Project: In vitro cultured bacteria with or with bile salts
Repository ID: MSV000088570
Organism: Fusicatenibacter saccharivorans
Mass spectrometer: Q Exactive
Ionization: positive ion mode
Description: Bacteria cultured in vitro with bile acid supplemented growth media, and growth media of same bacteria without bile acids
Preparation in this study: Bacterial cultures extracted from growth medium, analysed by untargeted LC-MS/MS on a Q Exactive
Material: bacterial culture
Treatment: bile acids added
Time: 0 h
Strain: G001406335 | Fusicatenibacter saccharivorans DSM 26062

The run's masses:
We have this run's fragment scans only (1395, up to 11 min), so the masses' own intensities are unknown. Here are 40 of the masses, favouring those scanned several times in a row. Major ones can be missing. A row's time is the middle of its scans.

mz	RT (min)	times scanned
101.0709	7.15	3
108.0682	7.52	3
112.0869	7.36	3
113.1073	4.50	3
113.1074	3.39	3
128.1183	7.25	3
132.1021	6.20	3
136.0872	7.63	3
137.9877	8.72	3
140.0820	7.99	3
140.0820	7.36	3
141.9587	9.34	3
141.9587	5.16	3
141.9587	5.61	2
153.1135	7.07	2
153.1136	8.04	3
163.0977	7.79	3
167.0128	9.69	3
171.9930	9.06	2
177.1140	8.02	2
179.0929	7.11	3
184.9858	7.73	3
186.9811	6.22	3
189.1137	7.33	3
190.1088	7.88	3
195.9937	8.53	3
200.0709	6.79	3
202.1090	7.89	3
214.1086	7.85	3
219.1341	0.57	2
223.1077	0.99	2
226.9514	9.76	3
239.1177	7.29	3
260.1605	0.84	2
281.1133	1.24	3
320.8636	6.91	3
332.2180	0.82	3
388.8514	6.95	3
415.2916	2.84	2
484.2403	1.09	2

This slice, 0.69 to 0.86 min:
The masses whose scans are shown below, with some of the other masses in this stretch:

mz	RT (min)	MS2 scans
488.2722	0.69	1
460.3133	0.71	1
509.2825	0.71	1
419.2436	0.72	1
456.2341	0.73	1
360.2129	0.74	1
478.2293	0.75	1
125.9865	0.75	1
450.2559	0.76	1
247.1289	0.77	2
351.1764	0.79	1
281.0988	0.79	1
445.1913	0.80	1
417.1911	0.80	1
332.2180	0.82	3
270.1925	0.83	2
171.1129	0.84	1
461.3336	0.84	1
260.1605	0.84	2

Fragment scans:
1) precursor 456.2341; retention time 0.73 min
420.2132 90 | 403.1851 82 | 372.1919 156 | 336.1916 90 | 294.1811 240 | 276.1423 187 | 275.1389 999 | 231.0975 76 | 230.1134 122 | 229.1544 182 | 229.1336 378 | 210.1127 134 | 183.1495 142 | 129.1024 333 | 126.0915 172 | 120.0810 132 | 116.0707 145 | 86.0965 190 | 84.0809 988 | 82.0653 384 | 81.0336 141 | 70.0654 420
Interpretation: Best ion formula, uncertain: C21H34N3O8+. (p = 0.56).
Assigned peaks: m/z 420.2132 C21H30N3O6+ (loss of 2 H2O); m/z 372.1919 C20H26N3O4+; m/z 336.1916 C17H26N3O4+; m/z 294.1811 C15H24N3O3+; m/z 275.1389 C15H19N2O3+; m/z 231.0975 C9H15N2O5+; m/z 230.1134 C9H16N3O4+; m/z 229.1544 C11H21N2O3+; m/z 229.1336 C14H17N2O+; m/z 210.1127 C11H16NO3+; m/z 183.1495 C10H19N2O+; m/z 129.1024 C6H13N2O+; m/z 126.0915 C7H12NO+; m/z 120.0810 C8H10N+; m/z 116.0707 C5H10NO2+; m/z 86.0965 C5H12N+; m/z 84.0809 C5H10N+; m/z 82.0653 C5H8N+; m/z 81.0336 C5H5O+; m/z 70.0654 C4H8N+

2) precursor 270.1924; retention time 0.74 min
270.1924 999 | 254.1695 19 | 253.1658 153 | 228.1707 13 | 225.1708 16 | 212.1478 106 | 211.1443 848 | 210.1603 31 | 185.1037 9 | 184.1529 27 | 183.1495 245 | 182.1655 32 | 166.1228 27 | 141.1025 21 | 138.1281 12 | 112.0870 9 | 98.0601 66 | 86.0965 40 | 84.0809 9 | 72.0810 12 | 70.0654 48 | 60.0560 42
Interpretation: Tentatively cyclo(L-Leu-Arg), CC(C)CC1NC(=O)C(CCCNC(=N)N)NC1=O or a related isomer (C12H23N5O2, [M+H]+). (p = 0.51). Class: Carboxylic acids and derivatives.
Ranked candidates for C12H23N5O2 [M+H]+: 0.36 cyclo(L-Leu-Arg), CC(C)CC1NC(=O)C(CCCNC(=N)N)NC1=O; 0.08 CCC(C)C1NC(=O)C(CCCNC(=N)N)NC1=O (in silico); 0.56 not listed
Assigned peaks: m/z 270.1924 precursor; m/z 253.1658 C12H21N4O2+ (loss of NH3); m/z 211.1443 C11H19N2O2+ (loss of CH5N3); m/z 183.1495 C10H19N2O+ (loss of C2H5N3O); m/z 98.0601 C5H8NO+; m/z 86.0965 C5H12N+; m/z 70.0654 C4H8N+

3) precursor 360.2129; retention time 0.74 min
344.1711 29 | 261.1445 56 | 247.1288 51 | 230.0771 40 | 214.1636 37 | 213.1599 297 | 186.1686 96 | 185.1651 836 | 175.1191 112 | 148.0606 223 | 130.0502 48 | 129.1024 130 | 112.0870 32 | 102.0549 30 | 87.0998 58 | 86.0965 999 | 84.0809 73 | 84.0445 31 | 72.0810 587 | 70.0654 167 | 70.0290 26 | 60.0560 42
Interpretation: C16H30N3O6+; most likely C16H29N3O6 as [M+H]+. No structure assigned. (p = 0.95). Class: Polypeptides.
Ranked candidates for C16H29N3O6 [M+H]+: 0.18 Leu-Val-Glu, CC(C)CC(N)C(=O)NC(C(=O)NC(CCC(=O)O)C(=O)O)C(C)C; 0.09 Ile-Val-Glu, CCC(C)C(N)C(=O)NC(C(=O)NC(CCC(=O)O)C(=O)O)C(C)C; 0.04 Val-Leu-Glu, CC(C)CC(NC(=O)C(N)C(C)C)C(=O)NC(CCC(=O)O)C(=O)O; 0.69 not listed
Assigned peaks: m/z 261.1445 C11H21N2O5+ (loss of C5H9NO); m/z 247.1288 C10H19N2O5+; m/z 230.0771 C8H12N3O5+; m/z 213.1599 C11H21N2O2+; m/z 185.1651 C10H21N2O+; m/z 148.0606 C5H10NO4+; m/z 130.0502 C5H8NO3+; m/z 129.1024 C6H13N2O+; m/z 86.0965 C5H12N+; m/z 84.0809 C5H10N+; m/z 72.0810 C4H10N+; m/z 70.0654 C4H8N+

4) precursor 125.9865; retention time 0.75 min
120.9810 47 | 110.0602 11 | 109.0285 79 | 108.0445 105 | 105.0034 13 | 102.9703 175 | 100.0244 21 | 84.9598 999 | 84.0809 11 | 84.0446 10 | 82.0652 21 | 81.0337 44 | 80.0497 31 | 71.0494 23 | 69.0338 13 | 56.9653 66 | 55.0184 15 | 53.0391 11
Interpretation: Probably not a sample metabolite as such: calcium adduct ion, CaC3H4NO2+. (p = 0.65)

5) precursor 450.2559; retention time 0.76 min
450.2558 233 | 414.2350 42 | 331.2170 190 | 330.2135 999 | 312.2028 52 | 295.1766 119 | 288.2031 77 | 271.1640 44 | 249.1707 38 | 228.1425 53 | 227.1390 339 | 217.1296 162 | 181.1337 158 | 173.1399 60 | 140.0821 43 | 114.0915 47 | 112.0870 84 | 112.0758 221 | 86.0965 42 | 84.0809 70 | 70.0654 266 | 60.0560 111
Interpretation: Best ion formula, uncertain: C18H36N5O8+. (p = 0.52).
Assigned peaks: m/z 450.2558 precursor; m/z 414.2350 C18H32N5O6+ (loss of 2 H2O); m/z 330.2135 C14H28N5O4+; m/z 288.2031 C12H26N5O3+; m/z 227.1390 C11H19N2O3+; m/z 217.1296 C8H17N4O3+; m/z 181.1337 C10H17N2O+; m/z 173.1399 C7H17N4O+; m/z 140.0821 C6H10N3O+; m/z 114.0915 C6H12NO+; m/z 112.0870 C5H10N3+; m/z 112.0758 C6H10NO+; m/z 86.0965 C5H12N+; m/z 84.0809 C5H10N+; m/z 70.0654 C4H8N+

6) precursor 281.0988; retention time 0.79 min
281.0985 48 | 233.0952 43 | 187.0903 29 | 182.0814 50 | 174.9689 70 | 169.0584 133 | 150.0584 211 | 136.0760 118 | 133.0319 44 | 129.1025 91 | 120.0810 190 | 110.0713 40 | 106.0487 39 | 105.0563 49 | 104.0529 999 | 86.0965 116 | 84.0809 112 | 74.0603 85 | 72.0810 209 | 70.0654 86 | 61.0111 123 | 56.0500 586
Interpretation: [M+H]+ of C10H20N2O3S2; probably H-met-met-oh, CSCCC(N)C(=O)NC(CCSC)C(=O)O or a near isomer. (p = 0.76). Class: Carboxylic acids and derivatives.
Assigned peaks: m/z 281.0985 precursor; m/z 233.0952 C9H17N2O3S+ (loss of CH4S); m/z 150.0584 C5H12NO2S+; m/z 136.0760 C8H10NO+; m/z 133.0319 C5H9O2S+; m/z 129.1025 C6H13N2O+; m/z 120.0810 C8H10N+; m/z 104.0529 C4H10NS+; m/z 86.0965 C5H12N+; m/z 84.0809 C5H10N+; m/z 74.0603 C3H8NO+; m/z 72.0810 C4H10N+; m/z 70.0654 C4H8N+; m/z 61.0111 C2H5S+; m/z 56.0500 C3H6N+

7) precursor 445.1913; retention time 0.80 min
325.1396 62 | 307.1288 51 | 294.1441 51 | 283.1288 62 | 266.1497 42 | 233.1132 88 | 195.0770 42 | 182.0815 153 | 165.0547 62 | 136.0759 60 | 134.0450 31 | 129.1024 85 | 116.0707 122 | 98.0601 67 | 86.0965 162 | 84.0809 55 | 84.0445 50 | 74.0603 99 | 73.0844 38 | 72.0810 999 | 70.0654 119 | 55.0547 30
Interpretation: C18H29N4O9+; most likely C18H28N4O9 as [M+H]+. No structure assigned. This scan alone may not settle the call. (p = 0.74).
Assigned peaks: m/z 325.1396 C15H21N2O6+; m/z 307.1288 C15H19N2O5+; m/z 294.1441 C14H20N3O4+; m/z 283.1288 C13H19N2O5+; m/z 266.1497 C13H20N3O3+; m/z 233.1132 C9H17N2O5+; m/z 195.0770 C9H11N2O3+; m/z 182.0815 C9H12NO3+; m/z 165.0547 C9H9O3+; m/z 136.0759 C8H10NO+; m/z 129.1024 C6H13N2O+; m/z 116.0707 C5H10NO2+; m/z 98.0601 C5H8NO+; m/z 86.0965 C5H12N+; m/z 84.0809 C5H10N+; m/z 84.0445 C4H6NO+; m/z 74.0603 C3H8NO+; m/z 72.0810 C4H10N+; m/z 70.0654 C4H8N+

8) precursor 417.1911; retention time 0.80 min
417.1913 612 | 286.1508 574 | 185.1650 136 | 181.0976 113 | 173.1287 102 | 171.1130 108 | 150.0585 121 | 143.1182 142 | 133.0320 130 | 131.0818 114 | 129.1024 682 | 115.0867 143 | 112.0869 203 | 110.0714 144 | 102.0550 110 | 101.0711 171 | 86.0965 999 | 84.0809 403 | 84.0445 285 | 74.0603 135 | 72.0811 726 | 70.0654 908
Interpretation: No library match. Ranked ion formulas (unconfirmed): C16H29N6O5S+, score 0.22. By mass alone: 173.1287 C8H17N2O2+, 171.1130 C8H15N2O2+, 143.1182 C7H15N2O+, 131.0818 C5H11N2O2+, 129.1024 C6H13N2O+, 115.0867 C5H11N2O+, 112.0869 C5H10N3+, 110.0714 C5H8N3+, 102.0550 C4H8NO2+, 101.0711 C4H9N2O+, 86.0965 C5H12N+, 84.0809 C5H10N+, 84.0445 C4H6NO+, 74.0603 C3H8NO+, 72.0811 C4H10N+, 70.0654 C4H8N+. Commonly read as 86.0965 (leucine or isoleucine immonium), 84.0809 (lysine or pipecolate immonium), 84.0445 (glutamate or glutamine fragment), though other structures fit.

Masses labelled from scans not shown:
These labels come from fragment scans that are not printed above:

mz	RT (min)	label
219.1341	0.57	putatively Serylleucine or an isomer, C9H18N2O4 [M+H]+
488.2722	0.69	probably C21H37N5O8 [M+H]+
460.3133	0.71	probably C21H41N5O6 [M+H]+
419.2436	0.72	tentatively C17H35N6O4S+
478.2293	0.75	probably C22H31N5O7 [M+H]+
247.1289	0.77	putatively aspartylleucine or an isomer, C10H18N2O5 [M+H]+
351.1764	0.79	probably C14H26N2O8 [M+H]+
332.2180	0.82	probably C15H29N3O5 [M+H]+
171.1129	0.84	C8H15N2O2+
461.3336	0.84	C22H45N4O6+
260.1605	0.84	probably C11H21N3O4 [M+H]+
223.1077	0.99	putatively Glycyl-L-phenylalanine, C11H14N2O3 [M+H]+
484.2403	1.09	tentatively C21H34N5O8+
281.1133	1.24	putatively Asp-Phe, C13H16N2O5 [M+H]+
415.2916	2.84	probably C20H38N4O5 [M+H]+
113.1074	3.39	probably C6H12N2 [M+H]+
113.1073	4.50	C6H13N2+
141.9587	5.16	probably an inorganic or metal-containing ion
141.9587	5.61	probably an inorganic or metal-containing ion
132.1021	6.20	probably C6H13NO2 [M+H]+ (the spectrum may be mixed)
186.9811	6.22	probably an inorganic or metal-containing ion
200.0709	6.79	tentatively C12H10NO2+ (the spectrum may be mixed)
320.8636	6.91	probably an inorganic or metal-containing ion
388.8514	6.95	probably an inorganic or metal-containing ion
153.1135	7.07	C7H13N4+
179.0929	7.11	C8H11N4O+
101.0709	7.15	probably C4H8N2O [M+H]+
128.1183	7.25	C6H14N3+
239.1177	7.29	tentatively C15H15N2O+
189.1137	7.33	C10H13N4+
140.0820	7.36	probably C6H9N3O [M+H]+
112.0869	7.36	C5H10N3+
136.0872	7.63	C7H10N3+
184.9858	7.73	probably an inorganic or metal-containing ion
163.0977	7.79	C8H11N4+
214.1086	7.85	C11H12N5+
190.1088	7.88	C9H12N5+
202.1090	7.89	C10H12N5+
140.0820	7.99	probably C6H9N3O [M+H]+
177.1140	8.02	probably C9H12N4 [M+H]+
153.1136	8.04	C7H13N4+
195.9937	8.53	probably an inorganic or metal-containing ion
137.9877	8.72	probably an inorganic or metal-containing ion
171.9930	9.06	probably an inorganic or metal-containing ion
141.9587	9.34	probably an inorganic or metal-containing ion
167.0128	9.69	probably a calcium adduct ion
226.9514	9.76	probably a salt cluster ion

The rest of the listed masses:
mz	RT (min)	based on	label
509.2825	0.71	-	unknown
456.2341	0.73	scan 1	tentatively C21H34N3O8+
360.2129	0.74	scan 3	probably C16H29N3O6 [M+H]+
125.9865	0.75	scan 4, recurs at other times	probably a calcium adduct ion (perhaps background, or a peak's tail)
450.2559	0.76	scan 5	tentatively C18H36N5O8+
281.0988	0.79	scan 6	likely H-met-met-oh or an isomer, C10H20N2O3S2 [M+H]+
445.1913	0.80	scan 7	probably C18H28N4O9 [M+H]+
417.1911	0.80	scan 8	unknown
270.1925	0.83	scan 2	tentatively cyclo(L-Leu-Arg) or an isomer, C12H23N5O2 [M+H]+
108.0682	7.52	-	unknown